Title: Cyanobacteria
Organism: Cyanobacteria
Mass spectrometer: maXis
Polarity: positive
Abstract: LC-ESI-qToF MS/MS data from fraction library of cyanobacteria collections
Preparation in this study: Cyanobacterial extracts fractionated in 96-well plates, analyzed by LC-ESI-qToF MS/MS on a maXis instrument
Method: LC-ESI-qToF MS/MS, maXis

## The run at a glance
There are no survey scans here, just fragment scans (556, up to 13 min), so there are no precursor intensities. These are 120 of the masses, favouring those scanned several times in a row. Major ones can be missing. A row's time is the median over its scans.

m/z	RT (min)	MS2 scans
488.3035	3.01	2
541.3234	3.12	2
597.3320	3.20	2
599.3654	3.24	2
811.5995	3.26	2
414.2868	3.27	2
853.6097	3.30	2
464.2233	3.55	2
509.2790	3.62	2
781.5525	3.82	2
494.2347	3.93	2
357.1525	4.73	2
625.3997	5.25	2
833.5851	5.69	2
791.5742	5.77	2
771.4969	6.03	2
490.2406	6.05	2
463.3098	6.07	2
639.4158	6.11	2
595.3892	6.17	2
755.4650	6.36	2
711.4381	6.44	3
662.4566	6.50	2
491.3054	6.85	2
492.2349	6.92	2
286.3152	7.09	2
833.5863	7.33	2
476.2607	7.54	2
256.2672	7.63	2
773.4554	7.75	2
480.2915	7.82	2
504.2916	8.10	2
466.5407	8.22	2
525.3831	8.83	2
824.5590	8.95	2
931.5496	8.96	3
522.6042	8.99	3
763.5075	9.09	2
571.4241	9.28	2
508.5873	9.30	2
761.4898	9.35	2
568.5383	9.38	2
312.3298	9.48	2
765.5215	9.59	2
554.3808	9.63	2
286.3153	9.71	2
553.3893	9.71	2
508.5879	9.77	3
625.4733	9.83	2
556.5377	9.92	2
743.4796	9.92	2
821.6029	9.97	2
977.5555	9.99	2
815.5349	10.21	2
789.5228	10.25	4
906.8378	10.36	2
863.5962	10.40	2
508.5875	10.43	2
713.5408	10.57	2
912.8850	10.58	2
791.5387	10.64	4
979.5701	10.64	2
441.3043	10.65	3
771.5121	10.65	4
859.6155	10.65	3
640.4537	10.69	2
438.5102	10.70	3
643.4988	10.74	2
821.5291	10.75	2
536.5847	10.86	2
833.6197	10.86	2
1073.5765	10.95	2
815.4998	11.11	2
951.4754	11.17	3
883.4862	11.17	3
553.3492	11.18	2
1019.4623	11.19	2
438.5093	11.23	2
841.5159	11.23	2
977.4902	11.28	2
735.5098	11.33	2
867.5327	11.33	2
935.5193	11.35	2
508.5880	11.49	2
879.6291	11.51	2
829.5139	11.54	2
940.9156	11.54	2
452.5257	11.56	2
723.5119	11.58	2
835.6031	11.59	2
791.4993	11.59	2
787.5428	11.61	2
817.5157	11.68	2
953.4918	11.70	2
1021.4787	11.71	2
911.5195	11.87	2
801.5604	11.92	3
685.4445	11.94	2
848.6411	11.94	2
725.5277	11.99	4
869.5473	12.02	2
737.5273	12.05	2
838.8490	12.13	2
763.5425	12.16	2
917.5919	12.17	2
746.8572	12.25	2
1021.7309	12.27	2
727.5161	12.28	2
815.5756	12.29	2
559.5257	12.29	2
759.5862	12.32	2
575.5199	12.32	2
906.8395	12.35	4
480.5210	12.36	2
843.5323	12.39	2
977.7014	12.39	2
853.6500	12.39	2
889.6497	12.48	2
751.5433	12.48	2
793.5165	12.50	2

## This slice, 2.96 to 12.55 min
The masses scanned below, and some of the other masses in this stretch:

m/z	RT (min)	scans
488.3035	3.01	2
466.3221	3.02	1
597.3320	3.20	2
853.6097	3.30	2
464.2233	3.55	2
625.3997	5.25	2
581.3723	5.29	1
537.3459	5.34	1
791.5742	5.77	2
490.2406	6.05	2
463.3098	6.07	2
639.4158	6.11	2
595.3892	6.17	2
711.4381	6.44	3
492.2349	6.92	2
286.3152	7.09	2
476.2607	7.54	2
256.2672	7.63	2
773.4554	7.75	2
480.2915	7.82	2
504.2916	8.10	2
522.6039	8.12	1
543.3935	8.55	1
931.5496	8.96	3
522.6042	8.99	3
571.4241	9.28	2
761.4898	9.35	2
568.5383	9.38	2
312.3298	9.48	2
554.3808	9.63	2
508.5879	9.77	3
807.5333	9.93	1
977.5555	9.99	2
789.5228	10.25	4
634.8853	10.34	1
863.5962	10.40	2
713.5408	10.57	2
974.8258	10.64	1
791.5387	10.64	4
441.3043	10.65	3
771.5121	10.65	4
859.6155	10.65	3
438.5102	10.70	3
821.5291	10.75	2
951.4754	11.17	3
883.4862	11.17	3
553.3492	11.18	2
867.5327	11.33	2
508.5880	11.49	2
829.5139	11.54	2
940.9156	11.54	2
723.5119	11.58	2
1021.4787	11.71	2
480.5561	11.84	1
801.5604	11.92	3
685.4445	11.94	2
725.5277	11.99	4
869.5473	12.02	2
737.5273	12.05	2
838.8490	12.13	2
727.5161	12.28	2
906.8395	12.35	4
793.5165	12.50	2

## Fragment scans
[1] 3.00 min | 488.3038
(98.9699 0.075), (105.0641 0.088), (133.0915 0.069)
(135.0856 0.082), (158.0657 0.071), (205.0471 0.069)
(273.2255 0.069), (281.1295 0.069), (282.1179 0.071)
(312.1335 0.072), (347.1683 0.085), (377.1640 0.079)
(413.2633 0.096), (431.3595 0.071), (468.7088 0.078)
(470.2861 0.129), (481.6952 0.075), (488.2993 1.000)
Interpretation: Tentative composition C26H43NNaO6+. A better scan would help confirm this.

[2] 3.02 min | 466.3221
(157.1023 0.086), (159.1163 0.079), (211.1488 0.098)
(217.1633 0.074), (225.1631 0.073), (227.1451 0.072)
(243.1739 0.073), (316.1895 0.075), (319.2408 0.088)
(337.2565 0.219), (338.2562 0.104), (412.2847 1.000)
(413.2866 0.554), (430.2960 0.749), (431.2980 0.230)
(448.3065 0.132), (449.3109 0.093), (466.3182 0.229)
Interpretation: Likely glycocholic acid, CC(CCC(=O)NCC(=O)O)C1CCC2C3C(O)CC4CC(O)CCC4(C)C3CC(O)C12C (C26H43NO6, [M+H]+). (p = 0.88).
Structure candidates for C26H43NO6 [M+H]+, most likely first: glycocholic acid, CC(CCC(=O)NCC(=O)O)C1CCC2C3C(O)CC4CC(O)CCC4(C)C3CC(O)C12C 88% | other 12%
Annotated peaks: m/z 466.3182 C26H44NO6+ (precursor) | m/z 448.3065 C26H42NO5+ (H2O lost) | m/z 430.2960 C26H40NO4+ (2 H2O lost) | m/z 413.2866 C23H41O6+ (C3H3N lost) | m/z 412.2847 C26H38NO3+ (3 H2O lost) | m/z 338.2562 C16H36NO6+ (C10H8 lost) | m/z 337.2565 C17H37O6+ (C9H7N lost) | m/z 319.2408 C24H31+ | m/z 243.1739 C17H23O+ | m/z 227.1451 C16H19O+ | m/z 225.1631 C17H21+ | m/z 211.1488 C16H19+ | m/z 159.1163 C12H15+ | m/z 157.1023 C12H13+

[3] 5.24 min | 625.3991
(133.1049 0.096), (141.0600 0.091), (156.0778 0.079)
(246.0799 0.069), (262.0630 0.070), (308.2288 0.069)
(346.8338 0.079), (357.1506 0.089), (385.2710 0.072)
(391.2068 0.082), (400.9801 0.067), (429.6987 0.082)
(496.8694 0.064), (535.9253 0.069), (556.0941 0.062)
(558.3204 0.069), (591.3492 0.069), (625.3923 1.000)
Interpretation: Tentative composition C32H58NaO10+. This ion alone may not settle the call.

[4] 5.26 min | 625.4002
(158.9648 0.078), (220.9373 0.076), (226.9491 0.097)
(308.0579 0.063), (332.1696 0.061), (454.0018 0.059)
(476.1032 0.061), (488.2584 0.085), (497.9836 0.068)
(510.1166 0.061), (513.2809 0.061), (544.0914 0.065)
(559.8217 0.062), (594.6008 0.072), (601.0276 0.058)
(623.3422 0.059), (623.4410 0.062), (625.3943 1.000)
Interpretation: Tentative composition C32H58NaO10+. This ion alone may not settle the call.

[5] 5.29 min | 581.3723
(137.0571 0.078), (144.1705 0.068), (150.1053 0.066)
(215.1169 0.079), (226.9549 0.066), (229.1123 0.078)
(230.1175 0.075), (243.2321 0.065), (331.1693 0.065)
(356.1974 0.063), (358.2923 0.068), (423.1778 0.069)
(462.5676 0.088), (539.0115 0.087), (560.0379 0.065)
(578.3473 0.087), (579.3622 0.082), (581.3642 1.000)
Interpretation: Tentative composition C30H54NaO9+. This ion alone may not settle the call.

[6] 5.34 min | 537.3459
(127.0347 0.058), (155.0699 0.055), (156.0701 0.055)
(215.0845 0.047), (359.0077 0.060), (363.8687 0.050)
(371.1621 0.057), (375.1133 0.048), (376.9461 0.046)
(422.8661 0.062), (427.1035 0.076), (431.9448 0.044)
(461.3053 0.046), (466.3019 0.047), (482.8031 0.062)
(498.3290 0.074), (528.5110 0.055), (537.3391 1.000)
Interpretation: Tentative composition C28H50NaO8+. A better scan would help confirm this.

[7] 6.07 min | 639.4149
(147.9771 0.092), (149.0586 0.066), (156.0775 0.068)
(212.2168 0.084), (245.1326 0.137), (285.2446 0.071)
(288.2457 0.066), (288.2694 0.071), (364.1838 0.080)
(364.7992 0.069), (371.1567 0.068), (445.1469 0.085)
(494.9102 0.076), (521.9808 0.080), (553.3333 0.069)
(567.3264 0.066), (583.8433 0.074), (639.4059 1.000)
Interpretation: Tentative composition C33H60NaO10+. This ion alone may not settle the call.

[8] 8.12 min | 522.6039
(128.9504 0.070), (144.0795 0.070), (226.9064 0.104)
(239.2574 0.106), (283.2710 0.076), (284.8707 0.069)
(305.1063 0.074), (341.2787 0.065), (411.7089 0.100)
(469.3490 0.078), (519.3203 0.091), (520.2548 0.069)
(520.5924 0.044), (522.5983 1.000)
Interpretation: Tentative composition C36H76N+. A better scan would help confirm this.

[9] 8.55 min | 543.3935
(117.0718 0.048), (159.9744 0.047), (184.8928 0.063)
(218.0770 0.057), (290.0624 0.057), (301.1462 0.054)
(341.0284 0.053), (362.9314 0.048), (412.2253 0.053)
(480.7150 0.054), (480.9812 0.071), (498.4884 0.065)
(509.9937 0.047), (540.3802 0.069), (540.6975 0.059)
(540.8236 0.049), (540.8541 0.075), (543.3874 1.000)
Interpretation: Tentative composition C28H56NaO8+. This ion alone may not settle the call.

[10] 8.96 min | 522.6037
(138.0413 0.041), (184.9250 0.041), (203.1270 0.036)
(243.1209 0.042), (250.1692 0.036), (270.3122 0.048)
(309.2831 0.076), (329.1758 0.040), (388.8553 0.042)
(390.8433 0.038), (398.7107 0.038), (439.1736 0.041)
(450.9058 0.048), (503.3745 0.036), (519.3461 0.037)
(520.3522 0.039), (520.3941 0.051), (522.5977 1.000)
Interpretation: Tentative composition C36H76N+. A better scan would help confirm this.

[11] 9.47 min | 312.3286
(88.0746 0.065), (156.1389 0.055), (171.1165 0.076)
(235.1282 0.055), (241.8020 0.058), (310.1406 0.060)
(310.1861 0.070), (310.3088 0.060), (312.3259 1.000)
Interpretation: Tentative composition C20H42NO+. A better scan would help confirm this.

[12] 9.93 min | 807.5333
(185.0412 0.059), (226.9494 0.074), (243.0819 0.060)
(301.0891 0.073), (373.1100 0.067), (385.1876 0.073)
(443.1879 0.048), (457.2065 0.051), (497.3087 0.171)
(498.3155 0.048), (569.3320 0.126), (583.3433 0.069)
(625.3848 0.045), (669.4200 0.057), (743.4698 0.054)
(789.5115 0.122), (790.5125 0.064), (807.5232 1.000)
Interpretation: Tentative composition C44H81KO8P+. This ion alone may not settle the call.

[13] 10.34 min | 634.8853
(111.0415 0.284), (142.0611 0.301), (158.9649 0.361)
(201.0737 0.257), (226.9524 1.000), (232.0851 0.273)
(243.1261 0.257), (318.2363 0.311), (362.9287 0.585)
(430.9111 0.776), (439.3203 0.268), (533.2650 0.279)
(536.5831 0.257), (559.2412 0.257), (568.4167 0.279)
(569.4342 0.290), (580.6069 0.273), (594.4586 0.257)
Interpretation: Reads as inorganic or metal-containing ion. A better scan would help confirm this. (p = 0.76)

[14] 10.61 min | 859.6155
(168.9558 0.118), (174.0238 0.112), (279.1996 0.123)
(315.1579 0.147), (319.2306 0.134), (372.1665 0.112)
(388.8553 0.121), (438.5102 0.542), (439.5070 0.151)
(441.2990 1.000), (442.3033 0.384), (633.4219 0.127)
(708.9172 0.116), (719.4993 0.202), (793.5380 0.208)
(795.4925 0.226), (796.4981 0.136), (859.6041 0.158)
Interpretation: Tentative composition C52H84NaO8+. A better scan would help confirm this.

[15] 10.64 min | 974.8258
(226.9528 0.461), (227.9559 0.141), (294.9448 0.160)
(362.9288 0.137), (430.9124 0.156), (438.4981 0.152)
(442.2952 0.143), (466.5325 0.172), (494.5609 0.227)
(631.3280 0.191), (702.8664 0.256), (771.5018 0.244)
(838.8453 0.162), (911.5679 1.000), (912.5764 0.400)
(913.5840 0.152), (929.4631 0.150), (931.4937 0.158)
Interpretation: Tentative composition C63H108NO6+. A better scan would help confirm this. Some main peaks are unassigned, so the spectrum may be mixed.

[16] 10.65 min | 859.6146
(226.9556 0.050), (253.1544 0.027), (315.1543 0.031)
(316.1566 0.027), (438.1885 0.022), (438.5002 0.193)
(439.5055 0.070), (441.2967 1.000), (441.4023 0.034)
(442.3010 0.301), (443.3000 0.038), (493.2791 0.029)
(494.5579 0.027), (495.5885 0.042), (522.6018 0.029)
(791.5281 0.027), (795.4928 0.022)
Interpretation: The ion is C52H84NaO8+. A better scan would help confirm this. (p = 0.91)

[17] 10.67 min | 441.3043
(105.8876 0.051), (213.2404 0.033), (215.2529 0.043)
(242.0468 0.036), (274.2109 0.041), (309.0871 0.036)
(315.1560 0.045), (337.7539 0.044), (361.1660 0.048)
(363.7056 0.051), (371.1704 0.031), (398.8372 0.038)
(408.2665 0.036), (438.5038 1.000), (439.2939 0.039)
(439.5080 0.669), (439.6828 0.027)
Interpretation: Tentative composition C26H42NaO4+. Some main peaks are unassigned, so the spectrum may be mixed.

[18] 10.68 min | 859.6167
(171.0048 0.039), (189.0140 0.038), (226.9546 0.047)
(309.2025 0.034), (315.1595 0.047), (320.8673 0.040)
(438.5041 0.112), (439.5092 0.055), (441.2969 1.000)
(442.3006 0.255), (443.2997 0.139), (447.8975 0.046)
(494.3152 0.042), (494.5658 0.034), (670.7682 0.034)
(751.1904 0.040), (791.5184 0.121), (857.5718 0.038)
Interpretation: The ion is C52H84NaO8+. A better scan would help confirm this. (p = 0.93)

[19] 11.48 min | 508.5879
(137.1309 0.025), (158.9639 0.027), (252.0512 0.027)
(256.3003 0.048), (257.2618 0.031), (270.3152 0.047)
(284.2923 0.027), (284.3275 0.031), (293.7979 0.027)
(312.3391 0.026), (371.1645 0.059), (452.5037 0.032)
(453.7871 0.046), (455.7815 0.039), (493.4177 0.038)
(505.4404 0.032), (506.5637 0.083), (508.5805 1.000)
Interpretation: Tentative composition C35H74N+. A better scan would help confirm this.

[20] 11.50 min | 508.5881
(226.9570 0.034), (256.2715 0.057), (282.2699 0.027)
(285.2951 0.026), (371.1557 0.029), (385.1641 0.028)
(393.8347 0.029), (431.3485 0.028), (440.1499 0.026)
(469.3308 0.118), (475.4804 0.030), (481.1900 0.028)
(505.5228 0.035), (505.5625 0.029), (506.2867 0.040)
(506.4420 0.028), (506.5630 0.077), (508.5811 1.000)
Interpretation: Tentative composition C35H74N+. A better scan would help confirm this.

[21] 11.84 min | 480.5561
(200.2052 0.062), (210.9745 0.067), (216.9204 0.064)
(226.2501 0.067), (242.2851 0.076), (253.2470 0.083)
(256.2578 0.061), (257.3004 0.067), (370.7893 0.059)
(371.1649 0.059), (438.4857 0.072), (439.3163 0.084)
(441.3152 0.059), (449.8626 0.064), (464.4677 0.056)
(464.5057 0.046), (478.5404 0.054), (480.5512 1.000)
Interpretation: Tentative composition C33H70N+. A better scan would help confirm this.

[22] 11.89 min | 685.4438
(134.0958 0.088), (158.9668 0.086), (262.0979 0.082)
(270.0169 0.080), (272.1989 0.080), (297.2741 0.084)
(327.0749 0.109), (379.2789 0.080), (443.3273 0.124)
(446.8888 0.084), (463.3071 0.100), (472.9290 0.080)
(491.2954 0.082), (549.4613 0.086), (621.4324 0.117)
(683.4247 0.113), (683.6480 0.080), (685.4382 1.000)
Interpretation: Tentative composition C42H63NaO4P+. This ion alone may not settle the call.

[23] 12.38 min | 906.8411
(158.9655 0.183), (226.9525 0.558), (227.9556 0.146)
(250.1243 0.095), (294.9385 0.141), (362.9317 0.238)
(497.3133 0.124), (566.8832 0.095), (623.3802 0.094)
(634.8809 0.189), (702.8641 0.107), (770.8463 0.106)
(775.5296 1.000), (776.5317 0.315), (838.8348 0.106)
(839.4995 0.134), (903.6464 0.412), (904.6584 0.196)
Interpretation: Tentative composition C57H112NO6+. A better scan would help confirm this. Some main peaks are unassigned, so the spectrum may be mixed.

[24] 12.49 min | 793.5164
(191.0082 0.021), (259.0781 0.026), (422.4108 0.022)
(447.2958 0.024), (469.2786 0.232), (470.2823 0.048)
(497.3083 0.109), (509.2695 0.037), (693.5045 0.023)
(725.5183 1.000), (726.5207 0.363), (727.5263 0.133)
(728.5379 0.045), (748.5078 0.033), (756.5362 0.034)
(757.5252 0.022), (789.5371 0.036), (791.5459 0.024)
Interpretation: A weak lead: PA 40:3, C43H79O8P, [M+K]+. This ion alone may not settle the call. (p = 0.55)

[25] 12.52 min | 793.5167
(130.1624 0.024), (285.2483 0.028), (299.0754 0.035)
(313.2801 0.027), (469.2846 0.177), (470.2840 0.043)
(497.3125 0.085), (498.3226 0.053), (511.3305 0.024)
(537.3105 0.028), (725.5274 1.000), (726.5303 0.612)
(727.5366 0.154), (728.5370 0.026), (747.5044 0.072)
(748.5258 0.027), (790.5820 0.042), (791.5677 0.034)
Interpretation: A weak lead: PA 40:3, C43H79O8P, [M+K]+. This ion alone may not settle the call. (p = 0.58).
Annotated peaks: m/z 747.5044 C42H77KO6P+ (CH2O2 lost)

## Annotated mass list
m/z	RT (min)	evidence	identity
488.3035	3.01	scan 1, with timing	probably [M+Na]+ of the molecule that gives 466.3221 (likely glycocholic acid)
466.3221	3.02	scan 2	likely glycocholic acid, C26H43NO6 [M+H]+
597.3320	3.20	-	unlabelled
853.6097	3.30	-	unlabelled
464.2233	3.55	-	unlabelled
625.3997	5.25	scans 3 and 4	tentatively C32H58NaO10+, in a PEG-type series, so probably a contaminant
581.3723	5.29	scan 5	tentatively C30H54NaO9+, in a PEG-type series, so probably a contaminant
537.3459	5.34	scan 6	tentatively C28H50NaO8+, in a PEG-type series, so probably a contaminant
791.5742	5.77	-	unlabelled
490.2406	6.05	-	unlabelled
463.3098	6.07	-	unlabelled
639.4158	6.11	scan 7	tentatively C33H60NaO10+
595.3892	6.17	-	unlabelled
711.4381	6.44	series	likely a PEG-type polymer or detergent, one of a series 44.026 Da apart in neutral mass
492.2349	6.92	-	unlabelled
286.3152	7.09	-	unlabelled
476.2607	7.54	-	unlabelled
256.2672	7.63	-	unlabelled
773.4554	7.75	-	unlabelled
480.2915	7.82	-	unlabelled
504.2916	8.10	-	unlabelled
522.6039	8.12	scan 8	tentatively C36H76N+
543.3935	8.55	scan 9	tentatively C28H56NaO8+
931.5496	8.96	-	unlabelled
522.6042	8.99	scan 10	tentatively C36H76N+
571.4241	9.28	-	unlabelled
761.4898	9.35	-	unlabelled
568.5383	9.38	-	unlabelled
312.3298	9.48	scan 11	tentatively C20H42NO+
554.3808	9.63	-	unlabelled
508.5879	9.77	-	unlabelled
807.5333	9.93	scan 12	tentatively C44H81KO8P+
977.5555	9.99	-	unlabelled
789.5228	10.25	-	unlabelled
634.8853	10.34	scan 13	probably an inorganic or metal-containing ion
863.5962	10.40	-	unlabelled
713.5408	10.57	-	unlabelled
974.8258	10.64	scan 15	tentatively C63H108NO6+ (the spectrum may be mixed)
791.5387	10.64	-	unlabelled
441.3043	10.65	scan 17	tentatively C26H42NaO4+ (the spectrum may be mixed)
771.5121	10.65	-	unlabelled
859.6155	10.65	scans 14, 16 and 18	tentatively C52H84NaO8+
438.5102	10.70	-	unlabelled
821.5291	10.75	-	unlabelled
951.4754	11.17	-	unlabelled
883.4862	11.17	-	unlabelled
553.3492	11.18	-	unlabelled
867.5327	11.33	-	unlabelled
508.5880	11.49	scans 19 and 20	tentatively C35H74N+
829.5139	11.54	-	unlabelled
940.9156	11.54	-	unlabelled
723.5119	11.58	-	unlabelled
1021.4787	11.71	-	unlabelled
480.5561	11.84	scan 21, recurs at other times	tentatively C33H70N+ (perhaps background, or a peak's tail)
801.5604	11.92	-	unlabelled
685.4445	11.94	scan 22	tentatively C42H63NaO4P+
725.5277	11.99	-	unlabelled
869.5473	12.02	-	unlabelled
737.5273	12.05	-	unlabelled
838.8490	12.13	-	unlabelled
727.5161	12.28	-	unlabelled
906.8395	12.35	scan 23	tentatively C57H112NO6+ (the spectrum may be mixed)
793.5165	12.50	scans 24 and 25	tentatively PA 40:3, C43H79O8P [M+K]+

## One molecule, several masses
- At 3.02 min, 2 masses probably come from one molecule, likely glycocholic acid (C26H43NO6): 466.3221 [M+H]+ and 488.3035 [M+Na]+.